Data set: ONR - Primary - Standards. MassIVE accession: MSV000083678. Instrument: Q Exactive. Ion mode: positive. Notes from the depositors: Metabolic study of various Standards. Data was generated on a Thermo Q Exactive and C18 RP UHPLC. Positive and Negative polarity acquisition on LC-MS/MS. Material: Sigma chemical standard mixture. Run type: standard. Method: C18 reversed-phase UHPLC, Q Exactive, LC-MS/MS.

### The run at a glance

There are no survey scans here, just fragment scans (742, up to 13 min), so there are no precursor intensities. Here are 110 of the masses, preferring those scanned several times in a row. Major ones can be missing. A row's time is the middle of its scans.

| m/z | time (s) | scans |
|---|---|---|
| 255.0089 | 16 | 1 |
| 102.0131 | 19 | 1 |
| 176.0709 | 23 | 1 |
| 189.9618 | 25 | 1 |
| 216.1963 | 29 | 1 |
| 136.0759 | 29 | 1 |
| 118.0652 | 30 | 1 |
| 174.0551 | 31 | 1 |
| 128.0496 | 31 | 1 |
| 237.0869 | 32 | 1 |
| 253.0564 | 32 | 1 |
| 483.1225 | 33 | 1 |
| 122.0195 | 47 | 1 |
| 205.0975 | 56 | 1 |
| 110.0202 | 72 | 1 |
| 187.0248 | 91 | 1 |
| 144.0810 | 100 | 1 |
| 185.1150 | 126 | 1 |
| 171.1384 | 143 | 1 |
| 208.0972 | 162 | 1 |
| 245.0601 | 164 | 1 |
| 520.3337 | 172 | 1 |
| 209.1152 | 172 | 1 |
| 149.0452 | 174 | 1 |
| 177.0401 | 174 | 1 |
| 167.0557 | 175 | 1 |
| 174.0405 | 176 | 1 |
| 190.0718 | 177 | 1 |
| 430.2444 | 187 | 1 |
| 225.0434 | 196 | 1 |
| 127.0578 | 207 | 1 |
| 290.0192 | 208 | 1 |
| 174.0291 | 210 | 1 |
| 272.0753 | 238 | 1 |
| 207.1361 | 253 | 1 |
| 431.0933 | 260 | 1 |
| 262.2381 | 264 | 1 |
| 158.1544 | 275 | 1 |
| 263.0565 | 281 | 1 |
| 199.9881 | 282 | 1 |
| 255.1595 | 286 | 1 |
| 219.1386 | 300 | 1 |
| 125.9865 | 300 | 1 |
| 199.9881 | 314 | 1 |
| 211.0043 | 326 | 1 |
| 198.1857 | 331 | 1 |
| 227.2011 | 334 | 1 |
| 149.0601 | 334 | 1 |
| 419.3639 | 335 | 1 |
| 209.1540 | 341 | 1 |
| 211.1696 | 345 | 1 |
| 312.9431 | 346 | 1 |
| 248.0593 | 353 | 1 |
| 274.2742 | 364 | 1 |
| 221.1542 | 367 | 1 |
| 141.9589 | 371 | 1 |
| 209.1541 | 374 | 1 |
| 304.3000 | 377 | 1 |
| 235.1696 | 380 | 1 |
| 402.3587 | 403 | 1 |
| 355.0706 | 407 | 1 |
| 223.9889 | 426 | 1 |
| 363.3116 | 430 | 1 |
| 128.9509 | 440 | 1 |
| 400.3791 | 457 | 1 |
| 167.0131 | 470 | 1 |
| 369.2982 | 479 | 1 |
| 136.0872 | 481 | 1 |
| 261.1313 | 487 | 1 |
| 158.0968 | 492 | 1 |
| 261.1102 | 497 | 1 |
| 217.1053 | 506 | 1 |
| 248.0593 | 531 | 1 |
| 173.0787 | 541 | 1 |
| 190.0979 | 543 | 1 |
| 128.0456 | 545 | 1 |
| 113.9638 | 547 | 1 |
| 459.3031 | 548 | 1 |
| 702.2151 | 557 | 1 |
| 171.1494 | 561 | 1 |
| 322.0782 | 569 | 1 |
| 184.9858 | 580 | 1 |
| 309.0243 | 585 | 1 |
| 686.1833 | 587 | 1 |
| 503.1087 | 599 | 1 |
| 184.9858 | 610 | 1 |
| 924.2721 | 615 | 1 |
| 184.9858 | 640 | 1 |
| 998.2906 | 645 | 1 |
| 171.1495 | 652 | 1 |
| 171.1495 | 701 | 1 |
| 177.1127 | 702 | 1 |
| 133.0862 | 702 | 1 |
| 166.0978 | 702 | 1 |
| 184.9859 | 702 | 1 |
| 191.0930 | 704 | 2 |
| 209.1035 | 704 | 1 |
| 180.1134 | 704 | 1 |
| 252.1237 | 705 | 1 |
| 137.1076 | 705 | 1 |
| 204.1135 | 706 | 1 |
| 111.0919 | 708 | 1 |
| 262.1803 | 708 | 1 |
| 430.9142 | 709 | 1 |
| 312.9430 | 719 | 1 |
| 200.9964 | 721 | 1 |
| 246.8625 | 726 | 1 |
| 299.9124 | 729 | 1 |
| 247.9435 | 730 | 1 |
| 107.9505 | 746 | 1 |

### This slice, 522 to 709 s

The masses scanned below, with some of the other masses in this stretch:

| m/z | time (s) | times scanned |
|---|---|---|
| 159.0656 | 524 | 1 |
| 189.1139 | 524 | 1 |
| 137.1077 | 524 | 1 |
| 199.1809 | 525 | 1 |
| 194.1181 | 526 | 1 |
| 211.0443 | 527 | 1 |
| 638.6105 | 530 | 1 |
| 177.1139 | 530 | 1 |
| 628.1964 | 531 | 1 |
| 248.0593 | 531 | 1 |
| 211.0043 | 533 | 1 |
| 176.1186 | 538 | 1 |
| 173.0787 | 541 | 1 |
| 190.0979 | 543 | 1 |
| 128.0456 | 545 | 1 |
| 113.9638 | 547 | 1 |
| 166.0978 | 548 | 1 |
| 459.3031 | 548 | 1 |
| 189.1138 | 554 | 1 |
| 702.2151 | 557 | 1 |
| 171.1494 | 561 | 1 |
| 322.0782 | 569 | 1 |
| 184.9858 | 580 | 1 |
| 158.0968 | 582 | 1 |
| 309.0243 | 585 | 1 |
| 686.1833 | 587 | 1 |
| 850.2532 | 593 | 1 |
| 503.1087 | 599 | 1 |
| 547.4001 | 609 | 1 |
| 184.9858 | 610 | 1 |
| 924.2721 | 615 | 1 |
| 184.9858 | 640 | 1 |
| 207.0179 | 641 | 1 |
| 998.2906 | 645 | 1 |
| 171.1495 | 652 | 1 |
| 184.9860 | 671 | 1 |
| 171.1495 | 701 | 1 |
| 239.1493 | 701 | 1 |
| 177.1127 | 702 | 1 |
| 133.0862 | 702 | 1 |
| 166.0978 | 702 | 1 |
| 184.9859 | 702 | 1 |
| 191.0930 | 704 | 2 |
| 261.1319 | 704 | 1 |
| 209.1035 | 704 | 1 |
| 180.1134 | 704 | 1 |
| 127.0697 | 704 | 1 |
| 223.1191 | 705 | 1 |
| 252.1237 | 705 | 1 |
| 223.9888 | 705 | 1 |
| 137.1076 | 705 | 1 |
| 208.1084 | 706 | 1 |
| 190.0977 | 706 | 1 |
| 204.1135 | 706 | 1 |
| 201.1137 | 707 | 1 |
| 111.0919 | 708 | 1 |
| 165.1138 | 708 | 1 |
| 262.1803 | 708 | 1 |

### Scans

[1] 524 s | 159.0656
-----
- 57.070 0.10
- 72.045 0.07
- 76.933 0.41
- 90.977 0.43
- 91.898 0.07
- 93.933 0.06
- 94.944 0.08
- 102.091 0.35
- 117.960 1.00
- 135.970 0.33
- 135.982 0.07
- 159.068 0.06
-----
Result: Likely inorganic or metal-containing ion.

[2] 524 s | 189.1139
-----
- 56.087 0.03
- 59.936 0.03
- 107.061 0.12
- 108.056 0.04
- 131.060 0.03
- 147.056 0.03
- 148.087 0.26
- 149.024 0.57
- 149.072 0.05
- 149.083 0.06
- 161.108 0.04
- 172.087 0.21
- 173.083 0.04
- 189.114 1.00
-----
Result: Ion formula C10H13N4+; adduct and structure open.
Fragment ions:
- 189.114 = precursor
- 173.083 = C9H9N4+
- 172.087 = C10H10N3+
- 149.083 = C7H9N4+
- 148.087 = C8H10N3+
- 131.060 = C8H7N2+
- 108.056 = C5H6N3+
- 107.061 = C6H7N2+

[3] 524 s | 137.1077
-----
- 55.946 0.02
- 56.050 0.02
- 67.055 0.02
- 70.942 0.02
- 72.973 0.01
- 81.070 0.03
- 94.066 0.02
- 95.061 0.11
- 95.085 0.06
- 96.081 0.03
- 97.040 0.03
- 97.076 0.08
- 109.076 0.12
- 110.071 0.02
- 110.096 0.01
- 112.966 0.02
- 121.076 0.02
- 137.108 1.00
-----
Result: Ion formula C8H13N2+; adduct and structure open.
Fragment ions:
- 137.108 = precursor
- 121.076 = C7H9N2+
- 110.096 = C7H12N+
- 109.076 = C6H9N2+
- 97.076 = C5H9N2+
- 96.081 = C6H10N+
- 95.085 = C7H11+
- 95.061 = C5H7N2+
- 94.066 = C6H8N+
- 81.070 = C6H9+
- 67.055 = C5H7+
- 56.050 = C3H6N+

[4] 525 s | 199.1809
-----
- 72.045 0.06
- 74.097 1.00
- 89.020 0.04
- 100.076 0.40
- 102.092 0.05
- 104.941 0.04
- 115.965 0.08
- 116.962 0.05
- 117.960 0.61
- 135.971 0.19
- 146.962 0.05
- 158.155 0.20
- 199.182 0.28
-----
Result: C11H23N2O+; most likely C11H22N2O as [M+H]+. No structure assigned. Class: Organic carbonic acids and derivatives.
Fragment ions:
- 199.182 = precursor
- 158.155 = C9H20NO+
- 102.092 = C5H12NO+
- 100.076 = C5H10NO+
- 74.097 = C4H12N+
- 72.045 = C3H6NO+
Possible structures for C11H22N2O [M+H]+ (probability):
- 3-cyclohexyl-1,1-diethylurea, CCN(CC)C(=O)NC1CCCCC1 (49%)
- other (51%)

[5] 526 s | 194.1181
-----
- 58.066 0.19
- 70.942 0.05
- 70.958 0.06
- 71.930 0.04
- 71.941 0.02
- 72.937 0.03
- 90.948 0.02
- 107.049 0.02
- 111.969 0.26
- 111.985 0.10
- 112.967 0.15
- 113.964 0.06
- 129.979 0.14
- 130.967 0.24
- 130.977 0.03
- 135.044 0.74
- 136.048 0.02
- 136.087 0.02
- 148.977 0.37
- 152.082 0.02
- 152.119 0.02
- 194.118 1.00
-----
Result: C11H16NO2+; most likely C11H16NO2 as [M]+. No structure assigned.

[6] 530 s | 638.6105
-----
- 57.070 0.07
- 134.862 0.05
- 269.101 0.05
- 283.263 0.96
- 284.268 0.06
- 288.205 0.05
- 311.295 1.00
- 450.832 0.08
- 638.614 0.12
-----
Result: Ion formula C40H80NO4+; adduct and structure open.
Fragment ions:
- 638.614 = precursor
- 311.295 = C20H39O2+
- 283.263 = C18H35O2+
- 57.070 = C4H9+

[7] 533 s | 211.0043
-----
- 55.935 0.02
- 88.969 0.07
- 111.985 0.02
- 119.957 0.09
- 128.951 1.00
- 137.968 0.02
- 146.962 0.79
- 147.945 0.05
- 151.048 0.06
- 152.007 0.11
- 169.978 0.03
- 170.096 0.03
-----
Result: Likely inorganic or metal-containing ion.

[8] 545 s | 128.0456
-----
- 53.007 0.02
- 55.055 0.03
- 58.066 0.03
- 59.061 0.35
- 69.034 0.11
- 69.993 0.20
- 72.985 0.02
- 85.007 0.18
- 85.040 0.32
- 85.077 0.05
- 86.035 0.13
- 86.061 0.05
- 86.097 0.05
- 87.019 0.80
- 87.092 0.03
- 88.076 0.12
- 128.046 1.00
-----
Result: Ion formula C4H6N3O2+; adduct and structure open.
Fragment ions:
- 128.046 = precursor
- 87.019 = C2H3N2O2+
- 85.040 = C3H5N2O+
- 69.993 = C2NO2+

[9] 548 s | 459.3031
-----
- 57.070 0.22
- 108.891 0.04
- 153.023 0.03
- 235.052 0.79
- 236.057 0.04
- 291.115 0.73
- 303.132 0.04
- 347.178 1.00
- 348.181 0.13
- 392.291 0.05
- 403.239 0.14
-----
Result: C28H44O3P+; most likely C28H43O3P as [M+H]+. No structure assigned. Class: Benzene and substituted derivatives.
Fragment ions:
- 403.239 = C24H36O3P+
- 347.178 = C20H28O3P+
- 291.115 = C16H20O3P+
- 235.052 = C12H12O3P+
- 57.070 = C4H9+
Possible structures for C28H43O3P [M+H]+ (probability):
- bis(2,4-ditert-butylphenyl) hydrogen phosphite, CC(C)(C)c1ccc(OP(O)Oc2ccc(C(C)(C)C)cc2C(C)(C)C)c(C(C)(C)C)c1 (49%)
- bis(3,5-ditert-butylphenyl) hydrogen phosphite, CC(C)(C)c1cc(OP(O)Oc2cc(C(C)(C)C)cc(C(C)(C)C)c2)cc(C(C)(C)C)c1 (3%)
- bis(3,4-ditert-butylphenyl) hydrogen phosphite, CC(C)(C)c1ccc(OP(O)Oc2ccc(C(C)(C)C)c(C(C)(C)C)c2)cc1C(C)(C)C (3%)
- other (45%)

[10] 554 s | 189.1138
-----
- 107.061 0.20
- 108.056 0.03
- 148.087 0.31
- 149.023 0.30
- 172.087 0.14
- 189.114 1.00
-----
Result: Ion formula C10H13N4+; adduct and structure open.
Fragment ions:
- 189.114 = precursor
- 172.087 = C10H10N3+
- 148.087 = C8H10N3+
- 108.056 = C5H6N3+
- 107.061 = C6H7N2+

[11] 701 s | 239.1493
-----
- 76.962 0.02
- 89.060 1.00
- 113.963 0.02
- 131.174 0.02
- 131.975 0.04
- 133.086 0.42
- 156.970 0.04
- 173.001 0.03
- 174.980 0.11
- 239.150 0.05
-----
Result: Likely pentaethylene glycol, OCCOCCOCCOCCOCCO (C10H22O6, [M+H]+).
Fragment ions:
- 239.150 = precursor
- 133.086 = C6H13O3+ from *CCOCCOCCO
- 89.060 = C4H9O2+ from *CCOCCO
Possible structures for C10H22O6 [M+H]+ (probability):
- pentaethylene glycol, OCCOCCOCCOCCOCCO (76%)
- other (24%)

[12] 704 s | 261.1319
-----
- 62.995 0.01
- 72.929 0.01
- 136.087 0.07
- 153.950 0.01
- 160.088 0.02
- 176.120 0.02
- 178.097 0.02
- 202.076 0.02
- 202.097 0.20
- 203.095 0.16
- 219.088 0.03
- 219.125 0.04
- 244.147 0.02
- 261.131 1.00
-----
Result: Appears at about the same time as scan 11, and together they fit one molecule, C10H22O6, as [M+H]+ there and [M+Na]+ here. The ion is then C10H22NaO6+.

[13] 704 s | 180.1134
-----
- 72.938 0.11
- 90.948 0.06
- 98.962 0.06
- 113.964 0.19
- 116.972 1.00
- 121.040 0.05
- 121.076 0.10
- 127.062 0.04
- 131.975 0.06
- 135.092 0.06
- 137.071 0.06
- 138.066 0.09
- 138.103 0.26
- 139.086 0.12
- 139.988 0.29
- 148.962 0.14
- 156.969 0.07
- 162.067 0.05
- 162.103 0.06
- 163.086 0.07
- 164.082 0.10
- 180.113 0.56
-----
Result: Ion formula probably C9H14N3O+. Another ion of the same compound would help confirm this. Some main peaks are unassigned, so the spectrum may be mixed.

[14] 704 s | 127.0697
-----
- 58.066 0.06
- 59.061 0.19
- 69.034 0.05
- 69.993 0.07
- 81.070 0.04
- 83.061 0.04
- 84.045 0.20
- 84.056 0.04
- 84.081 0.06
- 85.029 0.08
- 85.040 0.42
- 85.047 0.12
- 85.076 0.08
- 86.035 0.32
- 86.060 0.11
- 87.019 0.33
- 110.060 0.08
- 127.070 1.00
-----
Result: Tentatively 2-amino-4-hydroxy-6-methylpyrimidine, Cc1cc(O)nc(N)n1 (C5H7N3O, [M+H]+). The selected precursor is its M+1 isotope peak.

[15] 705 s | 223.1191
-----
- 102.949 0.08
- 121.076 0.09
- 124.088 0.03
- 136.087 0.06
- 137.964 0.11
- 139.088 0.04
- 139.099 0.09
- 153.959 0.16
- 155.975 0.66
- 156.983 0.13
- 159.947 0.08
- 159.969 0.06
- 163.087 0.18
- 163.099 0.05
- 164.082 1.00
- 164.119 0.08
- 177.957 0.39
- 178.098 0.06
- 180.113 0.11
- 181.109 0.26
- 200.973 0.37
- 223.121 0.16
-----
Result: Losses from the precursor: C2H2O to 181.109, HNCO to 180.113. Formula: undetermined. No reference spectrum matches.

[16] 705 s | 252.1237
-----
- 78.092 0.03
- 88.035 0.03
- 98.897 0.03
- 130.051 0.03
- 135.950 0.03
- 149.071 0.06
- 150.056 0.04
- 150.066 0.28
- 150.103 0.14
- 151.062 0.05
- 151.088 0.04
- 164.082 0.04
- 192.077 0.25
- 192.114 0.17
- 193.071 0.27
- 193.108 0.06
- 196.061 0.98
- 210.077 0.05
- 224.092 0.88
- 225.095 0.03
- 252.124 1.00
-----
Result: Losses from the precursor: C2H4 to 224.092, C4H8 to 196.061. Ranked ion formulas (unconfirmed): C13H18NO4+ 0.31. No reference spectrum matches.

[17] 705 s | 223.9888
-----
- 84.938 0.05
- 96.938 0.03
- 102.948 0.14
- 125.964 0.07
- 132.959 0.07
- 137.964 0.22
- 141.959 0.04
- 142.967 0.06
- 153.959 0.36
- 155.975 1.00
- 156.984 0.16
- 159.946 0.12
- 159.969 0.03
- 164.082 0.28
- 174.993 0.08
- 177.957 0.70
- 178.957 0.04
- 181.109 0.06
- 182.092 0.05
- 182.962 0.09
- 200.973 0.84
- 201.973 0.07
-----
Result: Likely inorganic or metal-containing ion.

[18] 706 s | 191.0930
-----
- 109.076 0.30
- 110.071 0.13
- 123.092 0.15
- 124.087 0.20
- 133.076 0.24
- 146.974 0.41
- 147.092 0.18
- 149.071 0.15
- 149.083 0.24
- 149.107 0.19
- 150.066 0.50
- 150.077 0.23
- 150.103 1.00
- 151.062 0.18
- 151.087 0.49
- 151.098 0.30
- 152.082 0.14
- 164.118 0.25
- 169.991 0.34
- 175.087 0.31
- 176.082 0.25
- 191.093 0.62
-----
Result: Ion formula probably C9H11N4O+.
Fragment ions:
- 191.093 = precursor
- 152.082 = C7H10N3O+
- 151.087 = C8H11N2O+
- 151.062 = C6H7N4O+
- 150.066 = C7H8N3O+
- 149.083 = C7H9N4+
- 149.071 = C8H9N2O+
- 133.076 = C8H9N2+
- 124.087 = C6H10N3+
- 123.092 = C7H11N2+
- 110.071 = C5H8N3+
- 109.076 = C6H9N2+

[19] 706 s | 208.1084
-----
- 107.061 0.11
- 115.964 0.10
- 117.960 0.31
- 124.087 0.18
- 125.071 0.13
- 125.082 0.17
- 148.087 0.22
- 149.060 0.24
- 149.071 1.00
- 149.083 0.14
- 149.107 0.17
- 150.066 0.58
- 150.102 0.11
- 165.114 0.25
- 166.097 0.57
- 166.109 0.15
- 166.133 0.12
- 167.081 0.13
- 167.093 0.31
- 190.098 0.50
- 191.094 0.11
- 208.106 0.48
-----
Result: Ion formula probably C10H14N3O2+.
Fragment ions:
- 208.106 = precursor
- 190.098 = C10H12N3O+
- 167.081 = C8H11N2O2+
- 166.109 = C9H14N2O+•
- 166.097 = C8H12N3O+
- 150.102 = C8H12N3+
- 150.066 = C7H8N3O+
- 149.107 = C9H13N2+
- 149.071 = C8H9N2O+
- 149.060 = C9H9O2+
- 148.087 = C8H10N3+
- 125.071 = C6H9N2O+
- 124.087 = C6H10N3+
- 107.061 = C6H7N2+
Possible structures for C10H13N3O2 [M+H]+ (probability):
- N-(3-acetamido-5-aminophenyl)acetamide, CC(=O)Nc1cc(N)cc(NC(C)=O)c1 (10%)
- N-(3-acetamido-4-aminophenyl)acetamide, CC(=O)Nc1ccc(N)c(NC(C)=O)c1 (5%)
- N-(4-acetamido-3-aminophenyl)acetamide, CC(=O)Nc1ccc(NC(C)=O)c(N)c1 (3%)
- other (82%)

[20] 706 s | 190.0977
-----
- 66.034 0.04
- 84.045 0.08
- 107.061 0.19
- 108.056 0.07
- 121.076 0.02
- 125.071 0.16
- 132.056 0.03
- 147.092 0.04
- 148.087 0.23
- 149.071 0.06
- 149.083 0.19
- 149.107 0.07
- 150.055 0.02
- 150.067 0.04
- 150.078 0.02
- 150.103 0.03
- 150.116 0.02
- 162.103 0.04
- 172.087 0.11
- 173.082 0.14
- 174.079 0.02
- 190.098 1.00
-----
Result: C10H12N3O+; most likely C10H11N3O as [M+H]+. No structure assigned.
Fragment ions:
- 190.098 = precursor
- 174.079 = C10H10N2O+•
- 172.087 = C10H10N3+
- 162.103 = C9H12N3+
- 150.067 = C7H8N3O+
- 149.083 = C9H11NO+•
- 149.071 = C8H9N2O+
- 148.087 = C8H10N3+
- 147.092 = C9H11N2+
- 132.056 = C7H6N3+
- 125.071 = C6H9N2O+
- 121.076 = C7H9N2+
- 108.056 = C5H6N3+
- 107.061 = C6H7N2+
- 84.045 = C4H6NO+
- 66.034 = C4H4N+
Possible structures for C10H11N3O [M+H]+ (probability):
- Cc1cc(C)n2c(=O)cc(C)nc2n1 (in silico) (10%)
- other (90%)

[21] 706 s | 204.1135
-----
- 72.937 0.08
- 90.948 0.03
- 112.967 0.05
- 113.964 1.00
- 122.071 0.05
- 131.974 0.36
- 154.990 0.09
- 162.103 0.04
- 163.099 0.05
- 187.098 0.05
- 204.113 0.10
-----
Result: Ion formula probably C11H14N3O+. This spectrum alone may not be enough to confirm it. Some main peaks are unassigned, so the spectrum may be mixed.

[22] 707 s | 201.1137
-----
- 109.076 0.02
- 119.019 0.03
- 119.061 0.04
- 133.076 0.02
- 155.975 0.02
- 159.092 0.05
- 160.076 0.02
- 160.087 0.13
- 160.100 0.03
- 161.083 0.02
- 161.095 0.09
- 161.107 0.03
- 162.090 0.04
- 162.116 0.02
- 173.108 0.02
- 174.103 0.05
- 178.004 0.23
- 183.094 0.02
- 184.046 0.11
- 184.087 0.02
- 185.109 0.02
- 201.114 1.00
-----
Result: Ion formula probably C11H13N4+. This spectrum alone may not be enough to confirm it.
Fragment ions:
- 201.114 = precursor
- 184.087 = C11H10N3+
- 174.103 = C10H12N3+
- 162.090 = C8H10N4+•
- 161.107 = C10H13N2+
- 161.095 = C9H11N3+•
- 161.083 = C8H9N4+
- 160.100 = C10H12N2+•
- 160.087 = C9H10N3+
- 159.092 = C10H11N2+
- 133.076 = C8H9N2+
- 119.061 = C7H7N2+
- 109.076 = C6H9N2+

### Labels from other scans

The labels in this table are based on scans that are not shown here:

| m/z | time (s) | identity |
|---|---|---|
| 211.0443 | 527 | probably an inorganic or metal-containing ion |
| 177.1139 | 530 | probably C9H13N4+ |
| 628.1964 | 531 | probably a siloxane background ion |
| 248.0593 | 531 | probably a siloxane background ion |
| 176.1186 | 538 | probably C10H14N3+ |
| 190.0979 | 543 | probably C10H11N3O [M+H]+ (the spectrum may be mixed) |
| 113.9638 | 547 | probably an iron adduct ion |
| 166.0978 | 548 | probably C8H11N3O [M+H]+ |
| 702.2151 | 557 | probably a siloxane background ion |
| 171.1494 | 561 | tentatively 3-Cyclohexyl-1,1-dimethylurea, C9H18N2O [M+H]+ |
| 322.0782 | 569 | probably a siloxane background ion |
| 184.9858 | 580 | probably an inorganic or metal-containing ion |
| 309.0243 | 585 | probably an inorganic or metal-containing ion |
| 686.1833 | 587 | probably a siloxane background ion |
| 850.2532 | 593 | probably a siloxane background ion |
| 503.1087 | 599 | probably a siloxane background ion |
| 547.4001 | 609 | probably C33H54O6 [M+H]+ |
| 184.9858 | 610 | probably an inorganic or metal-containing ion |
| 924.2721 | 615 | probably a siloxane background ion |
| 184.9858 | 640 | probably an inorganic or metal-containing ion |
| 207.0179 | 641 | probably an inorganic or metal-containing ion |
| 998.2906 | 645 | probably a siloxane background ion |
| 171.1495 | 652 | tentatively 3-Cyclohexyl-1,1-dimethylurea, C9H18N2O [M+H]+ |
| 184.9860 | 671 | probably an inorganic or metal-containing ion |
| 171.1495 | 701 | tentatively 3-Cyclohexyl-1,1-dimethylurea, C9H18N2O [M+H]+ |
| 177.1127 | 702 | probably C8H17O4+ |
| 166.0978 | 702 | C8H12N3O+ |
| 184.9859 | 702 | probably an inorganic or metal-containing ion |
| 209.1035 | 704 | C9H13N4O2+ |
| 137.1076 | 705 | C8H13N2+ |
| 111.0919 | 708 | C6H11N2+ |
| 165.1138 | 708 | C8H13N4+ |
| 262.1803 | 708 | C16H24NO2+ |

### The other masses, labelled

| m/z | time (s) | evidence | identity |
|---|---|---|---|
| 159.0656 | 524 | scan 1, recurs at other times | probably an inorganic or metal-containing ion (perhaps background, or a peak's tail) |
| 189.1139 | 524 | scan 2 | C10H13N4+ |
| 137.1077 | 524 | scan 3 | C8H13N2+ |
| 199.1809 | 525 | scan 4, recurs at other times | probably C11H22N2O [M+H]+ (perhaps background, or a peak's tail) |
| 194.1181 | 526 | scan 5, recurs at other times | probably C11H16NO2 [M]+ (perhaps background, or a peak's tail) |
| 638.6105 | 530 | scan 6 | C40H80NO4+ |
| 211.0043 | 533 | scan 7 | probably an inorganic or metal-containing ion |
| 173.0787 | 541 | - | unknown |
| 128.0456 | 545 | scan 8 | C4H6N3O2+ |
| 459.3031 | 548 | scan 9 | probably C28H43O3P [M+H]+ |
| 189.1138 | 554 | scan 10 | C10H13N4+ |
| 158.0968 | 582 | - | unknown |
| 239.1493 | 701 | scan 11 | likely pentaethylene glycol, C10H22O6 [M+H]+, usually a lab contaminant |
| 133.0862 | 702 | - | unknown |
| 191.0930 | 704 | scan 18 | tentatively C9H11N4O+ |
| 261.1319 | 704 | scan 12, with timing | probably [M+Na]+ of the molecule that gives 239.1493 (likely pentaethylene glycol), usually a lab contaminant |
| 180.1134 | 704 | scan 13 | tentatively C9H14N3O+ (the spectrum may be mixed) |
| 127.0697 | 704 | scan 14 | perhaps an isotope peak of C5H8N3O+ |
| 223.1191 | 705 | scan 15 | unknown |
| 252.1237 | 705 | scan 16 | unknown |
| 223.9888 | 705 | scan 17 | probably an inorganic or metal-containing ion |
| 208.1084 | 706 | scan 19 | tentatively C10H14N3O2+ |
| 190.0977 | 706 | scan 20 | probably C10H11N3O [M+H]+ |
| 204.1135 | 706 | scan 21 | tentatively C11H14N3O+ (the spectrum may be mixed) |
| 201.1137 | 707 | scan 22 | tentatively C11H13N4+ |

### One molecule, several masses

- At 701 s, 2 masses probably come from one molecule, likely pentaethylene glycol (C10H22O6), usually a lab contaminant: 239.1493 [M+H]+ and 261.1319 [M+Na]+.